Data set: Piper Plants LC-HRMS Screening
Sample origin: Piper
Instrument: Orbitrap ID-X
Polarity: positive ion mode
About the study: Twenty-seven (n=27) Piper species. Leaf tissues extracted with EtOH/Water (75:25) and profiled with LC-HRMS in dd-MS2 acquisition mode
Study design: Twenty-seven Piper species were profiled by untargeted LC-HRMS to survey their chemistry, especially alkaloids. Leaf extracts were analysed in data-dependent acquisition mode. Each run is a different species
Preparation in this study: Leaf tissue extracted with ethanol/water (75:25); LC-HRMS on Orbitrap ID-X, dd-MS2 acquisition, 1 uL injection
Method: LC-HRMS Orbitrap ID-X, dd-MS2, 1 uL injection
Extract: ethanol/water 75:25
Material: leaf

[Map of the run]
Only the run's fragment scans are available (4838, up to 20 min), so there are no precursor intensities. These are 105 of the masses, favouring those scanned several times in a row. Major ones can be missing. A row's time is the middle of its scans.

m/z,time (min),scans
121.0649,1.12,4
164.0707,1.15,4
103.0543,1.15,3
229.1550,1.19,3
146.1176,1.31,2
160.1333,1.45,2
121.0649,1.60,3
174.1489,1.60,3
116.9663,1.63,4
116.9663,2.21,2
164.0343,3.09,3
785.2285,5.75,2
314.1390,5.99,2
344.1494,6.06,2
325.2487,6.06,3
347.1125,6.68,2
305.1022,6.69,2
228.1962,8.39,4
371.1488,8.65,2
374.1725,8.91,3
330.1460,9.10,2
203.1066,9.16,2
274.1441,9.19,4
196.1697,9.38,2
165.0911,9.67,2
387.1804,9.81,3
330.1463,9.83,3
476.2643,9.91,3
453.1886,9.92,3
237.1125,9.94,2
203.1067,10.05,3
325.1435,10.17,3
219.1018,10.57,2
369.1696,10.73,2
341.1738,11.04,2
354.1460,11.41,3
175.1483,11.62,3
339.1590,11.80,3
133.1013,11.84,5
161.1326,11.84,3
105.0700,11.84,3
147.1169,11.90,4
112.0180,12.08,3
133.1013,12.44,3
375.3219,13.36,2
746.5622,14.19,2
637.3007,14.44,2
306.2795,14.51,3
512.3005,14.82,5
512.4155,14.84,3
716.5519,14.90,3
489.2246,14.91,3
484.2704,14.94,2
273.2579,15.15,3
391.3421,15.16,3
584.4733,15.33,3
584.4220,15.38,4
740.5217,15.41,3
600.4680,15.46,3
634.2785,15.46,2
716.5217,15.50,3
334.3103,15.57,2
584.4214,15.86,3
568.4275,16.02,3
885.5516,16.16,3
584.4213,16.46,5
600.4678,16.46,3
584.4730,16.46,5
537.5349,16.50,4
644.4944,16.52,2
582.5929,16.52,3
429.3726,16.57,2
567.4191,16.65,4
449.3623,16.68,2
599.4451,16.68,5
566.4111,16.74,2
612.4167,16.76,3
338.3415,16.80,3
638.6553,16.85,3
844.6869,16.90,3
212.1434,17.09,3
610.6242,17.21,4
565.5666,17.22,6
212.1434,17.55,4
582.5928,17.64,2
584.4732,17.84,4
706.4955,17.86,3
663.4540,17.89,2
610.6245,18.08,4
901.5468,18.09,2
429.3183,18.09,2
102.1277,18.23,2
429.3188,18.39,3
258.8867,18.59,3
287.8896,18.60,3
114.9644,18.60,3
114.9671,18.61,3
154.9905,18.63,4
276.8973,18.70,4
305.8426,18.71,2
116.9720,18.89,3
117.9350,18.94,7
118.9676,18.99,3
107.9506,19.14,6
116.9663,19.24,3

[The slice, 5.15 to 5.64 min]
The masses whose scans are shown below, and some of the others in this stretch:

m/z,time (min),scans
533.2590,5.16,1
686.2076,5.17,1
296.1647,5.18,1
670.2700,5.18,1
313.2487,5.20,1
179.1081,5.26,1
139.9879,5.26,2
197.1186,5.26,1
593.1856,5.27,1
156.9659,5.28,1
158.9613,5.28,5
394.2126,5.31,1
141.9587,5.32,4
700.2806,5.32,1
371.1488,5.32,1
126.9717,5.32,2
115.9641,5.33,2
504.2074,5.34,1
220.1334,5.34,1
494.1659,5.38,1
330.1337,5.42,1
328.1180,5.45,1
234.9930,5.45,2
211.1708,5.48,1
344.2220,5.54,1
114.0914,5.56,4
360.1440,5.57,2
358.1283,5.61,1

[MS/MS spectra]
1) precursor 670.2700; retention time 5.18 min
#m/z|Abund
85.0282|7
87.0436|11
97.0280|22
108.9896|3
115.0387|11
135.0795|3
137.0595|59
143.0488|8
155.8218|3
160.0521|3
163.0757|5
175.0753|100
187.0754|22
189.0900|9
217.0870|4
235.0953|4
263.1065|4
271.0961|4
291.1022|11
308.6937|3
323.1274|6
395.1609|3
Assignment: Likely formula C31H40O15 ([M+NH4]+, ion C31H44NO15+). Estimated probability 0.98. Class: Lignan glycosides.
Fragment ions:
- 85.0282: C4H5O2+
- 87.0436: C4H7O2+
- 97.0280: C5H5O2+
- 115.0387: C5H7O3+
- 137.0595: C8H9O2+
- 143.0488: C10H7O+
- 163.0757: C10H11O2+
- 175.0753: C11H11O2+
- 187.0754: C12H11O2+
- 189.0900: C12H13O2+
- 235.0953: C13H15O4+
- 323.1274: C20H19O4+
Candidates for C31H40O15 [M+NH4]+, with the chance of each:
- COc1cc(C2OCC3C(c4ccc(OC5OCC(O)(CO)C5O)c(OC)c4)OCC23)ccc1OC1OC(CO)C(O)C(O)C1O 0.24
- COc1cc(C2OCC3C(c4ccc(OC5OC(COC6OCC(O)(CO)C6O)C(O)C(O)C5O)c(OC)c4)OCC23)ccc1O 0.06
- COc1cc(C2OCC3C(c4ccc(OC5OC(CO)C(O)C(O)C5OC5OCC(O)(CO)C5O)c(OC)c4)OCC23)ccc1O 0.05
- none of these 0.65

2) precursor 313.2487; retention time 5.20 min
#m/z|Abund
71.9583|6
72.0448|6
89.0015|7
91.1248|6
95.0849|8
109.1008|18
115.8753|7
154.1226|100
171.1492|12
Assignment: Ion formula C17H33N2O3+; adduct and structure open. Estimated probability 0.95.
Fragment ions:
- 72.0448: C3H6NO+
- 95.0849: C7H11+
- 109.1008: C8H13+
- 154.1226: C9H16NO+
- 171.1492: C9H19N2O+

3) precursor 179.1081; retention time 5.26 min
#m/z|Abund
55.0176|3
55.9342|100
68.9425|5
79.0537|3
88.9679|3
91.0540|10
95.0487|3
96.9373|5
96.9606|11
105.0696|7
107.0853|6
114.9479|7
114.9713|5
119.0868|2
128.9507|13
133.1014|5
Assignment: Low-mass fragments fit 107.0853 C8H11+, 105.0696 C8H9+, 91.0540 C7H7+. No formula scored well. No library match.

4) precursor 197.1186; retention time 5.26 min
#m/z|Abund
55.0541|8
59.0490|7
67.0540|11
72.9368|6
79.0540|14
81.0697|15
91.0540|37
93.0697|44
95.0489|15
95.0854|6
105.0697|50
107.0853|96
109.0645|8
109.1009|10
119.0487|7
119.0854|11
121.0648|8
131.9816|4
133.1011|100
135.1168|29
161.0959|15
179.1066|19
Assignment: Precursor loses H2O to 179.1066, CH2O2 + H2O to 133.1011. Low-mass fragments fit 135.1168 C10H15+, 133.1011 C10H13+, 121.0648 C8H9O+, 119.0854 C9H11+, 109.1009 C8H13+, 109.0645 C7H9O+, 107.0853 C8H11+, 105.0697 C8H9+, 95.0854 C7H11+, 95.0489 C6H7O+, 93.0697 C7H9+, 91.0540 C7H7+, 81.0697 C6H9+, 79.0540 C6H7+, 67.0540 C5H7+, 59.0490 C3H7O+, 55.0541 C4H7+. Commonly read as 91.0540 (benzyl or tropylium), though other structures fit. No formula scored well. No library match.

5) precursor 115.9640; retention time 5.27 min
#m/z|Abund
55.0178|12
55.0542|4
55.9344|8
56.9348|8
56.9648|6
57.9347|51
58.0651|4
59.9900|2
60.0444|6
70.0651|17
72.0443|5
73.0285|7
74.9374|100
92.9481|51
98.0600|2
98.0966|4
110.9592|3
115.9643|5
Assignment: Reads as nickel adduct ion (NiC2H4NO+). Estimated probability 0.86.

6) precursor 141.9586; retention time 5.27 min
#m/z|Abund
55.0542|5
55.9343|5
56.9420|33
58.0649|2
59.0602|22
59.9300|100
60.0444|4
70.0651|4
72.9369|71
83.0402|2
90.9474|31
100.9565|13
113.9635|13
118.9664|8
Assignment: Reads as inorganic or metal-containing ion. Estimated probability 0.80.

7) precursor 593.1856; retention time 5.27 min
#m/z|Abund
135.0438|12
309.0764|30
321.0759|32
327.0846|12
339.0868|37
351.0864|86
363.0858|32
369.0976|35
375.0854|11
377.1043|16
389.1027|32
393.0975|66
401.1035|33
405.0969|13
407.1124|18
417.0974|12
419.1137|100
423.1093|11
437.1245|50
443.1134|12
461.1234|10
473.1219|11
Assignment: Likely formula C28H32O14 ([M+H]+, ion C28H33O14+). Much of the strong signal is not assigned to this ion.

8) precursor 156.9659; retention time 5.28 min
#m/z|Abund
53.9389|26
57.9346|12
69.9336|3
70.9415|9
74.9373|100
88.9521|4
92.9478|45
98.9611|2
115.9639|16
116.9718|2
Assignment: Reads as inorganic or metal-containing ion. Estimated probability 0.80.

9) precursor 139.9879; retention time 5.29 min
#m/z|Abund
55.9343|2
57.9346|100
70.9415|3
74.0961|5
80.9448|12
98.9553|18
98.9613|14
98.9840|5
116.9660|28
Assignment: Reads as inorganic or metal-containing ion. Estimated probability 0.80.

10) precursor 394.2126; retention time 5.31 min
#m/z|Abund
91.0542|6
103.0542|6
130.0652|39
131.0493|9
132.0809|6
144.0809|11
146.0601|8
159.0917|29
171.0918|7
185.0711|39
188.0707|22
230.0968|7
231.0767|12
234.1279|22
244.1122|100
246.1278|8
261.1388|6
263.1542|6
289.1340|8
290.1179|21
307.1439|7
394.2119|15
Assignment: Tentative formulas, best first: C23H28N3O3+ 0.79. The first would be C23H27N3O3 as [M+H]+. Assuming C23H28N3O3+: assigned product ions: 307.1439 C19H19N2O2+, 290.1179 C19H16NO2+, 289.1340 C19H17N2O+, 263.1542 C18H19N2+, 261.1388 C18H17N2+, 246.1278 C18H16N+, 244.1122 C18H14N+, 234.1279 C17H16N+, 231.0767 C12H11N2O3+, 230.0968 C17H12N+, 188.0707 C11H10NO2+, 185.0711 C11H9N2O+, 171.0918 C11H11N2+, 159.0917 C10H11N2+, 146.0601 C9H8NO+, 144.0809 C10H10N+, 132.0809 C9H10N+, 131.0493 C9H7O+, 130.0652 C9H8N+, 103.0542 C8H7+, 91.0542 C7H7+. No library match.

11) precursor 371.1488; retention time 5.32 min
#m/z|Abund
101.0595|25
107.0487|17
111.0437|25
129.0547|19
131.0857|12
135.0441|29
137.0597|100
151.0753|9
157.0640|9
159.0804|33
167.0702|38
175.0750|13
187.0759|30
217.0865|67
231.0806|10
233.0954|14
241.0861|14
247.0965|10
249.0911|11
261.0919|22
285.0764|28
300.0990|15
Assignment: Likely Medioresil, COc1cc(C2OCC3C(c4cc(OC)c(O)c(OC)c4)OCC23)ccc1O or a close isomer (C21H24O7, [M+H-H2O]+). Estimated probability 0.85.
Fragment ions:
- 101.0595: C5H9O2+
- 107.0487: C7H7O+
- 111.0437: C6H7O2+
- 129.0547: C6H9O3+
- 131.0857: C10H11+
- 135.0441: C8H7O2+
- 137.0597: C8H9O2+
- 151.0753: C9H11O2+
- 157.0640: C11H9O+
- 159.0804: C11H11O+
- 167.0702: C9H11O3+
- 175.0750: C11H11O2+
- 187.0759: C12H11O2+
- 217.0865: C13H13O3+
- 233.0954: C17H13O+
- 241.0861: C15H13O3+
- 247.0965: C14H15O4+
- 249.0911: C17H13O2+
- 285.0764: C16H13O5+ (C5H10O lost)
- 300.0990: C17H16O5+•
Candidates for C21H24O7 [M+H-H2O]+, with the chance of each:
- Medioresil, COc1cc(C2OCC3C(c4cc(OC)c(O)c(OC)c4)OCC23)ccc1O 0.20
- none of these 0.80

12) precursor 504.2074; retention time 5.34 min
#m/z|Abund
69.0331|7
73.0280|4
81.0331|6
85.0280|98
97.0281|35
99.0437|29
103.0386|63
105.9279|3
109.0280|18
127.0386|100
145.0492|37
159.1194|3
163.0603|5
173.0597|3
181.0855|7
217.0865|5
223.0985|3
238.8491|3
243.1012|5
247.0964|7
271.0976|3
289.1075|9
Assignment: Likely formula C22H30O12 ([M+NH4]+, ion C22H34NO12+). Estimated probability 0.99. Class: Saccharolipids.
Fragment ions:
- 69.0331: C4H5O+
- 73.0280: C3H5O2+
- 81.0331: C5H5O+
- 85.0280: C4H5O2+
- 97.0281: C5H5O2+
- 99.0437: C5H7O2+
- 103.0386: C4H7O3+
- 109.0280: C6H5O2+
- 127.0386: C6H7O3+
- 145.0492: C6H9O4+
- 163.0603: C6H11O5+
- 181.0855: C10H13O3+
- 217.0865: C13H13O3+
- 243.1012: C15H15O3+
- 247.0964: C14H15O4+

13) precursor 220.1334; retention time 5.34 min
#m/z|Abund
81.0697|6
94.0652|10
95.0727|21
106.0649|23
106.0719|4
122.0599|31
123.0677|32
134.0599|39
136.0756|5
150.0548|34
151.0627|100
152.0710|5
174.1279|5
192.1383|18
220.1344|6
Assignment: Likely formula C13H17NO2 ([M+H]+, ion C13H18NO2+). Estimated probability 0.73.
Fragment ions:
- 81.0697: C6H9+
- 94.0652: C6H8N+
- 106.0649: C7H8N+
- 122.0599: C7H8NO+ (C6H10O lost)
- 123.0677: C7H9NO+•
- 134.0599: C8H8NO+ (C5H10O lost)
- 136.0756: C8H10NO+ (C5H8O lost)
- 150.0548: C8H8NO2+ (C5H10 lost)
- 151.0627: C8H9NO2+•
- 152.0710: C8H10NO2+ (C5H8 lost)
- 174.1279: C12H16N+ (CH2O2 lost)
- 192.1383: C12H18NO+ (CO lost)
- 220.1344: precursor

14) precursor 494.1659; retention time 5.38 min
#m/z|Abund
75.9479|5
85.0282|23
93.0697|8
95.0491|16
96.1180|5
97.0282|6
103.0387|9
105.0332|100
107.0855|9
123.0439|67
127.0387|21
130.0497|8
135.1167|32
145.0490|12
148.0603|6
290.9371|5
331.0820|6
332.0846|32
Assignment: Ion formula C23H28NO11+; adduct and structure open. Estimated probability 0.93.
Fragment ions:
- 85.0282: C4H5O2+
- 93.0697: C7H9+
- 95.0491: C6H7O+
- 97.0282: C5H5O2+
- 103.0387: C4H7O3+
- 105.0332: C7H5O+
- 107.0855: C8H11+
- 123.0439: C7H7O2+
- 127.0387: C6H7O3+
- 135.1167: C10H15+
- 145.0490: C6H9O4+

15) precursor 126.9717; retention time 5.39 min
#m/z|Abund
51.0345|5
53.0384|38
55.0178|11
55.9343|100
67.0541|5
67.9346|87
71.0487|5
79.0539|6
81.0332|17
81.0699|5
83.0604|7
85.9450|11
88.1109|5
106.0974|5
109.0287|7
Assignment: Reads as iron adduct ion (FeC3H5NO+). Estimated probability 0.97.

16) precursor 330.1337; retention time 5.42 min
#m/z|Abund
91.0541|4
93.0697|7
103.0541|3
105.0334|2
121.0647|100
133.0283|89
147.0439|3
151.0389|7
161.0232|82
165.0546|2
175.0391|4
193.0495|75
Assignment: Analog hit: feruloyltyramine | COc1cc(C=CC(=O)NCCc2ccc(O)cc2)ccc1O | [M+H]+ | delta +15.9949 | +O. Ion C18H20NO5+, neutral C18H19NO5. Likely change: an extra oxygen (hydroxylated or oxidized form). The scaffold is a hypothesis.
Fragment ions:
- 91.0541: C7H7+
- 93.0697: C7H9+
- 103.0541: C8H7+
- 105.0334: C7H5O+
- 121.0647: C8H9O+
- 133.0283: C8H5O2+
- 151.0389: C8H7O3+
- 161.0232: C9H5O3+
- 165.0546: C9H9O3+
- 193.0495: C10H9O4+

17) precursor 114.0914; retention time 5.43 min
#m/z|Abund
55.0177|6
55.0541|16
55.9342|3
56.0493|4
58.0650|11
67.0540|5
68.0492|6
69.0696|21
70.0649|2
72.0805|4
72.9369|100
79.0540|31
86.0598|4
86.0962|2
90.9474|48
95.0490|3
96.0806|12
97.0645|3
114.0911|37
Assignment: Likely formula C6H11NO ([M+H]+, ion C6H12NO+). Much of the strong signal is not assigned to this ion.

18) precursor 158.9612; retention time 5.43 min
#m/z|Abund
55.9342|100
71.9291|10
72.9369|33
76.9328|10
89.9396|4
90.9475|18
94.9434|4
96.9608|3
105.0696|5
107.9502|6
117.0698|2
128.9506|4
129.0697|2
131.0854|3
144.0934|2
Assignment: Reads as inorganic or metal-containing ion. Estimated probability 0.80.

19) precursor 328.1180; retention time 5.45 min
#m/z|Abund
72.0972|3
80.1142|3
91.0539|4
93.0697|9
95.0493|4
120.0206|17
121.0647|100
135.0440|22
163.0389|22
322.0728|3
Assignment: Ion formula probably C18H18NO5+. Estimated probability 0.82.
Fragment ions:
- 91.0539: C7H7+
- 93.0697: C7H9+
- 120.0206: C7H4O2+•
- 121.0647: C8H9O+
- 135.0440: C8H7O2+
- 163.0389: C9H7O3+

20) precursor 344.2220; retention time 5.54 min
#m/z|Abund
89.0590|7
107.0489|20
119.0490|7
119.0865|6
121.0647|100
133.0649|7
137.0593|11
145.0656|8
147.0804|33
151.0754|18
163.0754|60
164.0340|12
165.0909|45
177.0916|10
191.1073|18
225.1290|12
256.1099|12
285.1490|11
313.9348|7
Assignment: Ion formula probably C21H30NO3+. Estimated probability 0.64.
Fragment ions:
- 107.0489: C7H7O+
- 119.0490: C8H7O+
- 121.0647: C8H9O+
- 133.0649: C9H9O+
- 137.0593: C8H9O2+
- 147.0804: C10H11O+
- 151.0754: C9H11O2+
- 163.0754: C10H11O2+
- 164.0340: C8H6NO3+
- 165.0909: C10H13O2+
- 177.0916: C11H13O2+
- 191.1073: C12H15O2+
- 256.1099: C16H16O3+•
- 285.1490: C18H21O3+ (C3H9N lost)

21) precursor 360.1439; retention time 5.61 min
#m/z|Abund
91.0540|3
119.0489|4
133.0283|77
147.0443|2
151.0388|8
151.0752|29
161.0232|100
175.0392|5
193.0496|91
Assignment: Ion formula C19H22NO6+; adduct and structure open. Estimated probability 1.00.
Fragment ions:
- 119.0489: C8H7O+
- 133.0283: C8H5O2+
- 151.0388: C8H7O3+
- 151.0752: C9H11O2+
- 161.0232: C9H5O3+
- 175.0392: C10H7O3+
- 193.0496: C10H9O4+

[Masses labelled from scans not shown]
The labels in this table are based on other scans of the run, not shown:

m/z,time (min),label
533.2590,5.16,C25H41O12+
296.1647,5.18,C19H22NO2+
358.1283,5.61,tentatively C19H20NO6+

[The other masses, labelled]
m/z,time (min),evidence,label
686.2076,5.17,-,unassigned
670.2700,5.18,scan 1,probably C31H40O15 [M+NH4]+
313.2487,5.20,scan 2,C17H33N2O3+
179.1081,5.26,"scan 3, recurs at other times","unassigned (perhaps background, or a peak's tail)"
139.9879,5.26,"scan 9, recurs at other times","probably an inorganic or metal-containing ion (perhaps background, or a peak's tail)"
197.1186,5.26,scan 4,unassigned
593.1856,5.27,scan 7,probably C28H32O14 [M+H]+ (the spectrum may be mixed)
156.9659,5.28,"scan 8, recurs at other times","probably an inorganic or metal-containing ion (perhaps background, or a peak's tail)"
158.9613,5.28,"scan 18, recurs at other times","probably an inorganic or metal-containing ion (perhaps background, or a peak's tail)"
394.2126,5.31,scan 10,unassigned
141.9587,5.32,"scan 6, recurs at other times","probably an inorganic or metal-containing ion (perhaps background, or a peak's tail)"
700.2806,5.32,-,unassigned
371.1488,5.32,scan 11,"likely Medioresil or an isomer, C21H24O7 [M+H-H2O]+"
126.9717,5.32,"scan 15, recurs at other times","probably an iron adduct ion (perhaps background, or a peak's tail)"
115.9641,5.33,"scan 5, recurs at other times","probably a nickel adduct ion (perhaps background, or a peak's tail)"
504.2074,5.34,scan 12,probably C22H30O12 [M+NH4]+
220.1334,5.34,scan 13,probably C13H17NO2 [M+H]+
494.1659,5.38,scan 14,C23H28NO11+
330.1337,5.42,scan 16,probably C18H19NO5 [M+H]+
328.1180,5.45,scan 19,tentatively C18H18NO5+
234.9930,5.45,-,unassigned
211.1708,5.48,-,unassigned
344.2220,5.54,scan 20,tentatively C21H30NO3+
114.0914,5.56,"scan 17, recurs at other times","probably C6H11NO [M+H]+ (the spectrum may be mixed) (perhaps background, or a peak's tail)"
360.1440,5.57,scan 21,C19H22NO6+